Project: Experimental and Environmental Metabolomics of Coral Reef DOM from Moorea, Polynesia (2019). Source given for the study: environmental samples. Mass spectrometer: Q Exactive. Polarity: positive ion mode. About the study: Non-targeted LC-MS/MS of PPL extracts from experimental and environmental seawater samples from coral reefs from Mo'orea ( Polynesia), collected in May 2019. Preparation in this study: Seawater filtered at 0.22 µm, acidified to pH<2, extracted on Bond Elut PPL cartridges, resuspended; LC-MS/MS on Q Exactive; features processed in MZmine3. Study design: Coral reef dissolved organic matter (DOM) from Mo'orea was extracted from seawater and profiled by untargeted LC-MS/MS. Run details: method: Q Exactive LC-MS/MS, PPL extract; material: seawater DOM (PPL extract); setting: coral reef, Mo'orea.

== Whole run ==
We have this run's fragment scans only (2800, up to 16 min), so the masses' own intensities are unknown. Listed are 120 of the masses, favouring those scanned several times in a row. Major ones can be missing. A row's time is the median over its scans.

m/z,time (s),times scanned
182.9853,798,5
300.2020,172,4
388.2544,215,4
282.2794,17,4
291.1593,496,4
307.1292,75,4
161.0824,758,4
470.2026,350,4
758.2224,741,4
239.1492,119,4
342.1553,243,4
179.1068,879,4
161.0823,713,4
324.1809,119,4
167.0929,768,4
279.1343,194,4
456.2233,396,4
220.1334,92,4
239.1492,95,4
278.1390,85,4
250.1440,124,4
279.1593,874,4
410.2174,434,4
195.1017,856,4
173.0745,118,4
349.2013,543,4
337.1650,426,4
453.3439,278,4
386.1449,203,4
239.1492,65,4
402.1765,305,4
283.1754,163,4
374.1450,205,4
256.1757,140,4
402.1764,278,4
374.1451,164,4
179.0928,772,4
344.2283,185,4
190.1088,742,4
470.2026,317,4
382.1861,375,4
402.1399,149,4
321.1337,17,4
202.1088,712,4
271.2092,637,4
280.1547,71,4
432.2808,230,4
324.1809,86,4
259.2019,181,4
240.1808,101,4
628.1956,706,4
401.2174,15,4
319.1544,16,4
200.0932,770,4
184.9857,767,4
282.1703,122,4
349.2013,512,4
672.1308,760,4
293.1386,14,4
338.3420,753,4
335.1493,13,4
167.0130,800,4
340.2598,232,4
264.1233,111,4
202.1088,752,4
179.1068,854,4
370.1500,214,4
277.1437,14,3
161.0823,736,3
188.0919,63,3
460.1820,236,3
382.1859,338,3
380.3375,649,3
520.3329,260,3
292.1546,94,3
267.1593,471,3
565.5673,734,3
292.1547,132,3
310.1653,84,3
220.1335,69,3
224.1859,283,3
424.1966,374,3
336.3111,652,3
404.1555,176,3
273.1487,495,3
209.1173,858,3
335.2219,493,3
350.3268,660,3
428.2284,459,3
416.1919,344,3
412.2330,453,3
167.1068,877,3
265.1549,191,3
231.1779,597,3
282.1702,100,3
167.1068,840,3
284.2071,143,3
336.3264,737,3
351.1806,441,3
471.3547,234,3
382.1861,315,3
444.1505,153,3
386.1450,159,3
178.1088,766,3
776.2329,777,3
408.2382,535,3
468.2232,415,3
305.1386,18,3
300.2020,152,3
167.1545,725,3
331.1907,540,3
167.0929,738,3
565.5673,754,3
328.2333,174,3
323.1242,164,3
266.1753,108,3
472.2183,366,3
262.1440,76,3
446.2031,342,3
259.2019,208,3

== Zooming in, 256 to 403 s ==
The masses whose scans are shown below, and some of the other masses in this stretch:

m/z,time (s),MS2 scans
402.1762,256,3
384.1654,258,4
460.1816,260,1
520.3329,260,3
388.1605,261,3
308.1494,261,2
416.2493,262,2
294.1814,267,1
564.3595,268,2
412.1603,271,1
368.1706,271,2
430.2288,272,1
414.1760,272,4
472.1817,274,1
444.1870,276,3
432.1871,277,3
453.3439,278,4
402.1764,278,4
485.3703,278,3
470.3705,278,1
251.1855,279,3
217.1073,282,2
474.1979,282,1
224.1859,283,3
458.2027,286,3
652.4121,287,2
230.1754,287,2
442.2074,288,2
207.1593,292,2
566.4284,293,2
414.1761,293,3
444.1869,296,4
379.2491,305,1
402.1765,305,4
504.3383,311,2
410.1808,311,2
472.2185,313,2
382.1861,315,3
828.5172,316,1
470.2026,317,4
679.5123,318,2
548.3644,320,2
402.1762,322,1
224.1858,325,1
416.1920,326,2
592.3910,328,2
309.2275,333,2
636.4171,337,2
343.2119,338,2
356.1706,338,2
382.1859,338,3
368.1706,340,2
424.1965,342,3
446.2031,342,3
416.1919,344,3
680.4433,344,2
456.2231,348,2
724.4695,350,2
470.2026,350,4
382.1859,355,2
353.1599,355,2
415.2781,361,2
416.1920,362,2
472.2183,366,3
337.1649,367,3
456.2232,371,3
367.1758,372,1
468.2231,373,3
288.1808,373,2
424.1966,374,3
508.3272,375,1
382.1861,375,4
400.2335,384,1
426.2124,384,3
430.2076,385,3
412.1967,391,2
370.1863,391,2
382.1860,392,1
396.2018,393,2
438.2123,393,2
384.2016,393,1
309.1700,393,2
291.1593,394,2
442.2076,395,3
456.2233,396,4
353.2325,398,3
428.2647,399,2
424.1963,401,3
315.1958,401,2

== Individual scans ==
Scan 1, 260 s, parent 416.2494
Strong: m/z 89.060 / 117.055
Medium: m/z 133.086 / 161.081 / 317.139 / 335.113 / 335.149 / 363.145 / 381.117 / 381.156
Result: Tentatively COC(=O)COCCOCCOCCOCCOCCOCCOCCO or a related isomer (C17H34O10, [M+NH4]+). Class: Carboxylic acids and derivatives.
Chance of each structure for C17H34O10 [M+NH4]+:
COC(=O)COCCOCCOCCOCCOCCOCCOCCO (38%)
not listed (62%)
Peak assignments:
89.060 C4H9O2+
117.055 C5H9O3+
133.086 C6H13O3+
161.081 C7H13O4+

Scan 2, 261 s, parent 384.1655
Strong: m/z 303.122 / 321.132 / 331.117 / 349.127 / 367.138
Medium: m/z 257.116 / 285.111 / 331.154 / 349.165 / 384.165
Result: Ion formula C18H26NO8+; adduct and structure open.

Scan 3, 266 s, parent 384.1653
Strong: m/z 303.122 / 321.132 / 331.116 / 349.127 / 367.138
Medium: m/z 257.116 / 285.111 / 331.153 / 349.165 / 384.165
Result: Ion formula C18H26NO8+; adduct and structure open.

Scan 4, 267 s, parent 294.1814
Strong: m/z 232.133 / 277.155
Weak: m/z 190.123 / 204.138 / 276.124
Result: Ion formula C15H24N3O3+; adduct and structure open.
Peak assignments:
190.123 C12H16NO+ loss of C3H8N2O2
204.138 C13H18NO+ loss of C2H6N2O2
232.133 C14H18NO2+ loss of CH6N2O
277.155 C15H21N2O3+ loss of NH3

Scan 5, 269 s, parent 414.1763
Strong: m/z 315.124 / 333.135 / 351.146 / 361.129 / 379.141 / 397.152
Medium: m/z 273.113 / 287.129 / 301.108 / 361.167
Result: C19H28NO9+; most likely C19H24O9 as [M+NH4]+. No structure assigned.

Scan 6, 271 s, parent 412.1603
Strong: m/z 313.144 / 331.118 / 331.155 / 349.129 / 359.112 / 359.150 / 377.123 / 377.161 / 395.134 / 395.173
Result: Ion formula C19H26NO9+; adduct and structure open.
Peak assignments:
331.118 C18H19O6+
349.129 C18H21O7+ loss of CH5NO2
359.112 C19H19O7+ loss of 2 H2O + NH3
377.123 C19H21O8+ loss of H2O + NH3
395.134 C19H23O9+ loss of NH3

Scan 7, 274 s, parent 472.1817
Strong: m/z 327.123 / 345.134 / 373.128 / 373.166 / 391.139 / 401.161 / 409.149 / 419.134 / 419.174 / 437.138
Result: C21H30NO11+; most likely C21H26O11 as [M+NH4]+. No structure assigned.
Peak assignments:
327.123 C19H19O5+
345.134 C19H21O6+
373.128 C20H21O7+
391.139 C20H23O8+
409.149 C20H25O9+ loss of CH5NO2
419.134 C21H23O9+ loss of 2 H2O + NH3

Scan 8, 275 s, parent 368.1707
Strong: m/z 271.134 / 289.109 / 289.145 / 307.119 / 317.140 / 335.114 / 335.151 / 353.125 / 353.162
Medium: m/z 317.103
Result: Best ion formula, uncertain: C18H26NO7+.

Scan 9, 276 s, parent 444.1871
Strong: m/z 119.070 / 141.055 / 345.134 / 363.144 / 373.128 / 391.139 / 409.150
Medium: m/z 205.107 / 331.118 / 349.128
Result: C20H30NO10+; most likely C20H26O10 as [M+NH4]+. No structure assigned. A better scan would help confirm this.
Peak assignments:
119.070 C5H11O3+
141.055 C7H9O3+
205.107 C9H17O5+
331.118 C18H19O6+
345.134 C19H21O6+
349.128 C18H21O7+
363.144 C19H23O7+
373.128 C20H21O7+
391.139 C20H23O8+ loss of 2 H2O + NH3
409.150 C20H25O9+ loss of H2O + NH3

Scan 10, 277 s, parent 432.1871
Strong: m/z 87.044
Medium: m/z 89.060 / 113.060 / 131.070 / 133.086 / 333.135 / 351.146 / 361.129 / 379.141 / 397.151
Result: C19H30NO10+; most likely C19H26O10 as [M+NH4]+. No structure assigned.
Peak assignments:
87.044 C4H7O2+
89.060 C4H9O2+
113.060 C6H9O2+
131.070 C6H11O3+
133.086 C6H13O3+
333.135 C18H21O6+
361.129 C19H21O7+

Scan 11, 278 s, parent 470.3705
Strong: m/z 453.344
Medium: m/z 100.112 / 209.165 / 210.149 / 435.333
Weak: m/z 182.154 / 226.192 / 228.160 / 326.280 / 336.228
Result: Tentatively O=C1CCCCC(=O)NCCCCCCNC(=O)CCCCC(=O)NCCCCCCN1 (C24H44N4O4, [M+NH4]+). Class: Lactams.
Chance of each structure for C24H44N4O4 [M+NH4]+:
O=C1CCCCC(=O)NCCCCCCNC(=O)CCCCC(=O)NCCCCCCN1 (68%)
not listed (32%)
Peak assignments:
100.112 C6H14N+
182.154 C11H20NO+
209.165 C12H21N2O+
210.149 C12H20NO2+
226.192 C12H24N3O+
326.280 C18H36N3O2+ loss of C6H12N2O2
435.333 C24H43N4O3+ loss of H2O + NH3
453.344 C24H45N4O4+ loss of NH3

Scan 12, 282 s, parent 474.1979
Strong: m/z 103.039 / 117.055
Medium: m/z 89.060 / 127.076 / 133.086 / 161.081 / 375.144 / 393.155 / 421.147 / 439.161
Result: C21H32NO11+; most likely C21H28O11 as [M+NH4]+. No structure assigned.
Peak assignments:
89.060 C4H9O2+
103.039 C4H7O3+
117.055 C5H9O3+
127.076 C7H11O2+
133.086 C6H13O3+
161.081 C7H13O4+
375.144 C20H23O7+
393.155 C20H25O8+
439.161 C21H27O10+ loss of H2O + NH3

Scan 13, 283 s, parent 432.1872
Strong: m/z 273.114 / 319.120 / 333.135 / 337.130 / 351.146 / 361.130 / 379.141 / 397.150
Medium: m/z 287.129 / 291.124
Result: C19H30NO10+; most likely C19H26O10 as [M+NH4]+. No structure assigned.

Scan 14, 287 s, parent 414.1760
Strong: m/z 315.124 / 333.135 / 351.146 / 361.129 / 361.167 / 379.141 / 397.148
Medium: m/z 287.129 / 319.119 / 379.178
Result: C19H28NO9+; most likely C19H24O9 as [M+NH4]+. No structure assigned.

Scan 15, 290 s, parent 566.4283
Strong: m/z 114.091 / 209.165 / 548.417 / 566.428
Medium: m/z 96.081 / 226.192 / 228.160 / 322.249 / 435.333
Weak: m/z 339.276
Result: Tentatively O=C1CCCCCNC(=O)CCCCCNC(=O)CCCCCNC(=O)CCCCCNC(=O)CCCCCN1 (C30H55N5O5, [M+H]+).
Chance of each structure for C30H55N5O5 [M+H]+:
O=C1CCCCCNC(=O)CCCCCNC(=O)CCCCCNC(=O)CCCCCNC(=O)CCCCCN1 (58%)
not listed (42%)
Peak assignments:
96.081 C6H10N+
114.091 C6H12NO+
209.165 C12H21N2O+
226.192 C12H24N3O+
228.160 C12H22NO3+
322.249 C18H32N3O2+
339.276 C18H35N4O2+
435.333 C24H43N4O3+ loss of C6H13NO2
548.417 C30H54N5O4+ loss of H2O
566.428 precursor

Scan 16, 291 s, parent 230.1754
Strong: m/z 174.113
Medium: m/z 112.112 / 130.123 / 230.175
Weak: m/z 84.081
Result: Likely Icaridin, CCC(C)OC(=O)N1CCCCC1CCO (C12H23NO3, [M+H]+). Class: Piperidines.
Chance of each structure for C12H23NO3 [M+H]+:
Icaridin, CCC(C)OC(=O)N1CCCCC1CCO (81%)
not listed (19%)
Peak assignments:
112.112 C7H14N+ loss of C5H10O3
130.123 C7H16NO+ from *N1CCCCC1CCO
174.113 C8H16NO3+ from *OC(=O)N1CCCCC1CCO
230.175 precursor

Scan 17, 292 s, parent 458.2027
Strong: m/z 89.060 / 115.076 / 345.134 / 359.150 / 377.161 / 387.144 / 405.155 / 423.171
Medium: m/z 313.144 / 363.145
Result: C21H32NO10+; most likely C21H28O10 as [M+NH4]+. No structure assigned.
Peak assignments:
89.060 C4H9O2+
115.076 C6H11O2+
313.144 C19H21O4+
345.134 C19H21O6+
359.150 C20H23O6+
363.145 C19H23O7+
377.161 C20H25O7+
387.144 C21H23O7+
405.155 C21H25O8+ loss of 2 H2O + NH3

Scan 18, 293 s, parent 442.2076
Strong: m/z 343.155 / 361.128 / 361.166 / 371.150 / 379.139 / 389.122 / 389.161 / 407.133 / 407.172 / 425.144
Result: C21H32NO9+; most likely C21H28O9 as [M+NH4]+. No structure assigned.
Peak assignments:
343.155 C20H23O5+
361.128 C19H21O7+
361.166 C20H25O6+
371.150 C21H23O6+
379.139 C19H23O8+
389.161 C21H25O7+ loss of 2 H2O + NH3
407.172 C21H27O8+ loss of H2O + NH3

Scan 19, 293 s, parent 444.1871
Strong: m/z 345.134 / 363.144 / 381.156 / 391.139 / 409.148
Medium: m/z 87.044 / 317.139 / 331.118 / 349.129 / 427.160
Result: C20H30NO10+; most likely C20H26O10 as [M+NH4]+. No structure assigned.
Peak assignments:
87.044 C4H7O2+
317.139 C18H21O5+
331.118 C18H19O6+
345.134 C19H21O6+
349.129 C18H21O7+
363.144 C19H23O7+
381.156 C19H25O8+ loss of CH5NO2
391.139 C20H23O8+ loss of 2 H2O + NH3
427.160 C20H27O10+ loss of NH3

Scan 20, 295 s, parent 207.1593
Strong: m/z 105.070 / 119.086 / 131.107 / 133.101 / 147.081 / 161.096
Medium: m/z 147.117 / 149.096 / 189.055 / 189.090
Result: C10H23O4+; most likely C10H22O4 as [M+H]+. No structure assigned.

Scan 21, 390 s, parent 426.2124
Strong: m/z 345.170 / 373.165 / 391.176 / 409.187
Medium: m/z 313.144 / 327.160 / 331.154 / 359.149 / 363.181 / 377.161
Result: C21H32NO8+; most likely C21H28O8 as [M+NH4]+. No structure assigned.
Peak assignments:
313.144 C19H21O4+
327.160 C20H23O4+
331.154 C19H23O5+
345.170 C20H25O5+
359.149 C20H23O6+
363.181 C20H27O6+ loss of CH5NO2
373.165 C21H25O6+ loss of 2 H2O + NH3
391.176 C21H27O7+ loss of H2O + NH3
409.187 C21H29O8+ loss of NH3

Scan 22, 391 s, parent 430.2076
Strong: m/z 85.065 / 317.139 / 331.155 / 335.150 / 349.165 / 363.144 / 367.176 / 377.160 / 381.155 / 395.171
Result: C20H32NO9+; most likely C20H28O9 as [M+NH4]+. No structure assigned.
Peak assignments:
85.065 C5H9O+
317.139 C18H21O5+
331.155 C19H23O5+
335.150 C18H23O6+
349.165 C19H25O6+
363.144 C19H23O7+
367.176 C19H27O7+ loss of CH5NO2
377.160 C20H25O7+ loss of 2 H2O + NH3
381.155 C19H25O8+
395.171 C20H27O8+ loss of H2O + NH3

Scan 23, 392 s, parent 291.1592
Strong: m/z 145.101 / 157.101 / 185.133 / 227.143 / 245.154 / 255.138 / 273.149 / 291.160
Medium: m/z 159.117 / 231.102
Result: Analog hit: Damsin | C=C1C(=O)OC2C1CCC(C)C1CCC(=O)C12C | [M+H]+ | delta +42.0106 | +C2H2O. That gives C17H22O4 ([M+H]+). The link is tentative.
Peak assignments:
145.101 C11H13+ loss of C6H10O4
157.101 C12H13+ loss of C5H10O4
159.117 C12H15+ loss of C5H8O4
185.133 C14H17+ loss of C3H6O4
227.143 C16H19O+ loss of CH2O2 + H2O
231.102 C14H15O3+ loss of C3H8O
245.154 C16H21O2+ loss of CH2O2
255.138 C17H19O2+ loss of 2 H2O
273.149 C17H21O3+ loss of H2O
291.160 precursor

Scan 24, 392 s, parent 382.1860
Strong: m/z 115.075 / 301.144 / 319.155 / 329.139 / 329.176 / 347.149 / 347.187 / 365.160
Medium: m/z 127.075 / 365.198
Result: C19H28NO7+; most likely C19H24O7 as [M+NH4]+. No structure assigned.
Peak assignments:
115.075 C6H11O2+
127.075 C7H11O2+
301.144 C18H21O4+
319.155 C18H23O5+ loss of CH5NO2
329.139 C19H21O5+ loss of 2 H2O + NH3
347.149 C19H23O6+ loss of H2O + NH3
365.160 C19H25O7+ loss of NH3

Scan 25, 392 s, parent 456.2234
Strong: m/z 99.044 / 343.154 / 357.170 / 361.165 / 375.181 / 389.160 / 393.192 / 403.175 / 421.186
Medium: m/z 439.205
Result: C22H34NO9+; most likely C22H30O9 as [M+NH4]+. No structure assigned.
Peak assignments:
99.044 C5H7O2+
343.154 C20H23O5+
357.170 C21H25O5+
361.165 C20H25O6+
375.181 C21H27O6+
389.160 C21H25O7+
393.192 C21H29O7+ loss of CH5NO2
403.175 C22H27O7+ loss of 2 H2O + NH3
421.186 C22H29O8+ loss of H2O + NH3

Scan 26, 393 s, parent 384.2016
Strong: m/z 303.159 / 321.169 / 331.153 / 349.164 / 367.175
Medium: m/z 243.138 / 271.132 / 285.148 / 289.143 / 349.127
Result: C19H30NO7+; most likely C19H26O7 as [M+NH4]+. No structure assigned.
Peak assignments:
243.138 C16H19O2+
271.132 C17H19O3+
285.148 C18H21O3+
289.143 C17H21O4+
303.159 C18H23O4+
321.169 C18H25O5+ loss of CH5NO2
331.153 C19H23O5+ loss of 2 H2O + NH3
349.164 C19H25O6+ loss of H2O + NH3
367.175 C19H27O7+ loss of NH3

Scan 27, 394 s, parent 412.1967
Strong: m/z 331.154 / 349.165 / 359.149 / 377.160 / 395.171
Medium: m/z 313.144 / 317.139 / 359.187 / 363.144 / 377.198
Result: C20H30NO8+; most likely C20H26O8 as [M+NH4]+. No structure assigned.
Peak assignments:
313.144 C19H21O4+
317.139 C18H21O5+
331.154 C19H23O5+
349.165 C19H25O6+ loss of CH5NO2
359.149 C20H23O6+ loss of 2 H2O + NH3
363.144 C19H23O7+
377.160 C20H25O7+ loss of H2O + NH3
395.171 C20H27O8+ loss of NH3

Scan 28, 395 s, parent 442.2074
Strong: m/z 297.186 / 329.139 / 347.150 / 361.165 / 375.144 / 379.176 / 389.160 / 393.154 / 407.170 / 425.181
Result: C21H32NO9+; most likely C21H28O9 as [M+NH4]+. No structure assigned.
Peak assignments:
297.186 C20H25O2+
329.139 C19H21O5+
347.150 C19H23O6+
361.165 C20H25O6+
375.144 C20H23O7+
379.176 C20H27O7+ loss of CH5NO2
389.160 C21H25O7+ loss of 2 H2O + NH3
393.154 C20H25O8+
407.170 C21H27O8+ loss of H2O + NH3
425.181 C21H29O9+ loss of NH3

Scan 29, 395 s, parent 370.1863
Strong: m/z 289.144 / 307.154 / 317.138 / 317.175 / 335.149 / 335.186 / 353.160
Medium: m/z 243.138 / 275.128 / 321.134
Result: C18H28NO7+; most likely C18H24O7 as [M+NH4]+. No structure assigned.
Peak assignments:
243.138 C16H19O2+
275.128 C16H19O4+
289.144 C17H21O4+
307.154 C17H23O5+ loss of CH5NO2
317.138 C18H21O5+ loss of 2 H2O + NH3
321.134 C17H21O6+
335.149 C18H23O6+ loss of H2O + NH3
353.160 C18H25O7+ loss of NH3

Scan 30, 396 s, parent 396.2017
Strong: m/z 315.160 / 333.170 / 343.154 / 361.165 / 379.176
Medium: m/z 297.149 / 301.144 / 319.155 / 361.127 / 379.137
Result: C20H30NO7+; most likely C20H26O7 as [M+NH4]+. No structure assigned.
Peak assignments:
297.149 C19H21O3+
301.144 C18H21O4+
315.160 C19H23O4+
319.155 C18H23O5+ loss of C2H7NO2
333.170 C19H25O5+ loss of CH5NO2
343.154 C20H23O5+ loss of 2 H2O + NH3
361.165 C20H25O6+ loss of H2O + NH3
379.176 C20H27O7+ loss of NH3

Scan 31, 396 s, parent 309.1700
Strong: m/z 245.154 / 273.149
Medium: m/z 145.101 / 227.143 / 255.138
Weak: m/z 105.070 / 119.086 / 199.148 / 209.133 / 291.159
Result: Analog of 5,8-Dihydroxy-3,5,8-trimethyl-4a,5,6,7,7a,8,9,9a-octahydroazuleno[6,5-b]furan-2(4H)-one (CC1=C2CC3C(CCC3(C)O)C(C)(O)CC2OC1=O); mass difference +42.0106, +C2H2O. That gives C17H24O5 ([M+H]+). Treat the relationship as a lead only.
Peak assignments:
105.070 C8H9+
119.086 C9H11+ loss of C8H14O5
145.101 C11H13+ loss of C6H12O5
227.143 C16H19O+
245.154 C16H21O2+ loss of CH2O2 + H2O
255.138 C17H19O2+ loss of 3 H2O
273.149 C17H21O3+ loss of 2 H2O
291.159 C17H23O4+ loss of H2O

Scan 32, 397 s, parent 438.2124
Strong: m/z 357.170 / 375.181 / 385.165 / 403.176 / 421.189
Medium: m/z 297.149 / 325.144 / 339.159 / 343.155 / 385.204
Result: C22H32NO8+; most likely C22H28O8 as [M+NH4]+. No structure assigned.
Peak assignments:
297.149 C19H21O3+
325.144 C20H21O4+
339.159 C21H23O4+
343.155 C20H23O5+
357.170 C21H25O5+
375.181 C21H27O6+ loss of CH5NO2
385.165 C22H25O6+ loss of 2 H2O + NH3
403.176 C22H27O7+ loss of H2O + NH3

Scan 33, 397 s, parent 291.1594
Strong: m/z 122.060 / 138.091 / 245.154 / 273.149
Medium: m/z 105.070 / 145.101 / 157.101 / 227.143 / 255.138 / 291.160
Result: Comes out with scan 31, and together they fit one molecule, C17H24O5, as [M+H]+ there and [M+H-H2O]+ here. The ion is then C17H23O4+.
Peak assignments:
105.070 C8H9+ loss of C9H14O4
145.101 C11H13+ loss of C6H10O4
157.101 C12H13+ loss of C5H10O4
227.143 C16H19O+ loss of CH2O2 + H2O
245.154 C16H21O2+ loss of CH2O2
255.138 C17H19O2+ loss of 2 H2O
273.149 C17H21O3+ loss of H2O
291.160 precursor

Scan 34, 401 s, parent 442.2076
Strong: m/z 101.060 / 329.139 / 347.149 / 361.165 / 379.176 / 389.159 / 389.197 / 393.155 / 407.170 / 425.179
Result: C21H32NO9+; most likely C21H28O9 as [M+NH4]+. No structure assigned.
Peak assignments:
101.060 C5H9O2+
329.139 C19H21O5+
347.149 C19H23O6+
361.165 C20H25O6+
379.176 C20H27O7+ loss of CH5NO2
389.159 C21H25O7+ loss of 2 H2O + NH3
393.155 C20H25O8+
407.170 C21H27O8+ loss of H2O + NH3

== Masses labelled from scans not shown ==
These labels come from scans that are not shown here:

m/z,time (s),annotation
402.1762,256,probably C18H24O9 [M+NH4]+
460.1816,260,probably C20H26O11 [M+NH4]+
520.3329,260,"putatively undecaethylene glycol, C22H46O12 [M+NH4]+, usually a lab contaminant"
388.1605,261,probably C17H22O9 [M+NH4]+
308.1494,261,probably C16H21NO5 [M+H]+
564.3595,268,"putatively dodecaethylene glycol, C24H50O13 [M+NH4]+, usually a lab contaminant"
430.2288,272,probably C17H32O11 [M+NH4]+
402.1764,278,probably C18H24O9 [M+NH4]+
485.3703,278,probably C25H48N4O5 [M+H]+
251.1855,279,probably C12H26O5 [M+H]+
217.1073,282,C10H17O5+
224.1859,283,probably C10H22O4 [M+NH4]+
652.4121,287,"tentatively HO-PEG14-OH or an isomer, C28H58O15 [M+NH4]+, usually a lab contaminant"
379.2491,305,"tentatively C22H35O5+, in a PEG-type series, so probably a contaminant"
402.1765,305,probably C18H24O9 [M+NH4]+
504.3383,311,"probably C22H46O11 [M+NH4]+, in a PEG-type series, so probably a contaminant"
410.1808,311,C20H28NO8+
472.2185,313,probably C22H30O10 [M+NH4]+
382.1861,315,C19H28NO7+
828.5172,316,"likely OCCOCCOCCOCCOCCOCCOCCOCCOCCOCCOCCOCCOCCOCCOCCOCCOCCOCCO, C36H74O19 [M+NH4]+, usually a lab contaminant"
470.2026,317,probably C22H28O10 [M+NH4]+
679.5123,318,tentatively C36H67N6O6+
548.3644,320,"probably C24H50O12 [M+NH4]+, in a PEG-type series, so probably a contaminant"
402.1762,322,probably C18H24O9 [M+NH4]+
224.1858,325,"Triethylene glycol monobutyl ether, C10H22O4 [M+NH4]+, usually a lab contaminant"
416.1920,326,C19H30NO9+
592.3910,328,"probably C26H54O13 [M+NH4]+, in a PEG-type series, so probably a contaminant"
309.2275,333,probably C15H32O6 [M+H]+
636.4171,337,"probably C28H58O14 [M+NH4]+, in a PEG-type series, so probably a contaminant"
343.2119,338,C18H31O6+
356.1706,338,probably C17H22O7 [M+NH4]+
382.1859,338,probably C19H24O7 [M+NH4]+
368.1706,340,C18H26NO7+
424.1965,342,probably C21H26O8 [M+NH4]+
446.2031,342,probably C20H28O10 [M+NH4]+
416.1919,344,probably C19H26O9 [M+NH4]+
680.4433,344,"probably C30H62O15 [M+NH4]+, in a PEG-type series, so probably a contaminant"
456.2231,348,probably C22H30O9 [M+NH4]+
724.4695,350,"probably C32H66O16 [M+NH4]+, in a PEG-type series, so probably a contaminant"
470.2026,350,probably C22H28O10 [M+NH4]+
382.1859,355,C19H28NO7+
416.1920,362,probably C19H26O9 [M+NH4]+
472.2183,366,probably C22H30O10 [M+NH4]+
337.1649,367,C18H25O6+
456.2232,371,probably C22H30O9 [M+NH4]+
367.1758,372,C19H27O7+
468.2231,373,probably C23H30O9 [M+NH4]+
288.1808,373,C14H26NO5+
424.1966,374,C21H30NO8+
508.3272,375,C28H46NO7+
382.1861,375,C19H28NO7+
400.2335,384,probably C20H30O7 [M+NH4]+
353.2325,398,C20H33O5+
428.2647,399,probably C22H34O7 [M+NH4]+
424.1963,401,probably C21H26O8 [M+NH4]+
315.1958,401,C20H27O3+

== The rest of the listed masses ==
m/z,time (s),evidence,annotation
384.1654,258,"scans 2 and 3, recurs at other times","probably C18H26NO8+ (perhaps background, or a peak's tail)"
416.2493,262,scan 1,"tentatively COC(=O)COCCOCCOCCOCCOCCOCCOCCO or an isomer, C17H34O10 [M+NH4]+, usually a lab contaminant"
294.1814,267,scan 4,C15H24N3O3+
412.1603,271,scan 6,C19H26NO9+
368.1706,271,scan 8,tentatively C18H26NO7+
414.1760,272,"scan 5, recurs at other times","probably C19H24O9 [M+NH4]+ (perhaps background, or a peak's tail)"
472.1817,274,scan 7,probably C21H26O11 [M+NH4]+
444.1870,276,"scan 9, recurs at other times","probably C20H26O10 [M+NH4]+ (perhaps background, or a peak's tail)"
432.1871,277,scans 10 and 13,probably C19H26O10 [M+NH4]+
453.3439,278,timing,"probably [M+H]+ of the molecule that gives 470.3705 (tentatively O=C1CCCCC(=O)NCCCCCCNC(=O)CCCCC(=O)NCCCCCCN1), usually a lab contaminant"
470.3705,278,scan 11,"tentatively O=C1CCCCC(=O)NCCCCCCNC(=O)CCCCC(=O)NCCCCCCN1, C24H44N4O4 [M+NH4]+, usually a lab contaminant"
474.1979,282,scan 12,probably C21H28O11 [M+NH4]+
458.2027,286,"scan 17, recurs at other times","probably C21H28O10 [M+NH4]+ (perhaps background, or a peak's tail)"
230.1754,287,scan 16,"likely Icaridin, C12H23NO3 [M+H]+"
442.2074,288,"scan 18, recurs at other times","probably C21H28O9 [M+NH4]+ (perhaps background, or a peak's tail)"
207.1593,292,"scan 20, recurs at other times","probably C10H22O4 [M+H]+ (perhaps background, or a peak's tail)"
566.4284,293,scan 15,"tentatively O=C1CCCCCNC(=O)CCCCCNC(=O)CCCCCNC(=O)CCCCCNC(=O)CCCCCN1, C30H55N5O5 [M+H]+, usually a lab contaminant"
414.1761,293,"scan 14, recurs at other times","probably C19H24O9 [M+NH4]+ (perhaps background, or a peak's tail)"
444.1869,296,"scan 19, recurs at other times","probably C20H26O10 [M+NH4]+ (perhaps background, or a peak's tail)"
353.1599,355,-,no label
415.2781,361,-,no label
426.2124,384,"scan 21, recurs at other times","probably C21H28O8 [M+NH4]+ (perhaps background, or a peak's tail)"
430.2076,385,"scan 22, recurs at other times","probably C20H28O9 [M+NH4]+ (perhaps background, or a peak's tail)"
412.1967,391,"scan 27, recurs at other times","probably C20H26O8 [M+NH4]+ (perhaps background, or a peak's tail)"
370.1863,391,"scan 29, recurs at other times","probably C18H24O7 [M+NH4]+ (perhaps background, or a peak's tail)"
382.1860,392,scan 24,probably C19H24O7 [M+NH4]+
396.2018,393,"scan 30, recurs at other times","probably C20H26O7 [M+NH4]+ (perhaps background, or a peak's tail)"
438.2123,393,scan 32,probably C22H28O8 [M+NH4]+
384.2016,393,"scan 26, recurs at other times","probably C19H26O7 [M+NH4]+ (perhaps background, or a peak's tail)"
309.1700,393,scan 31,probably C17H24O5 [M+H]+
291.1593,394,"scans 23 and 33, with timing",probably [M+H-H2O]+ of the molecule that gives 309.1700 (C17H24O5)
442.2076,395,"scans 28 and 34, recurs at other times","probably C21H28O9 [M+NH4]+ (perhaps background, or a peak's tail)"
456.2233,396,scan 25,probably C22H30O9 [M+NH4]+

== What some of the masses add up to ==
- At 278 s, 2 masses probably come from one molecule, tentatively O=C1CCCCC(=O)NCCCCCCNC(=O)CCCCC(=O)NCCCCCCN1 (C24H44N4O4), usually a lab contaminant: 470.3705 [M+NH4]+ and 453.3439 [M+H]+.
- At 393 s, 2 masses probably come from one molecule, C17H24O5: 309.1700 [M+H]+ and 291.1593 [M+H-H2O]+.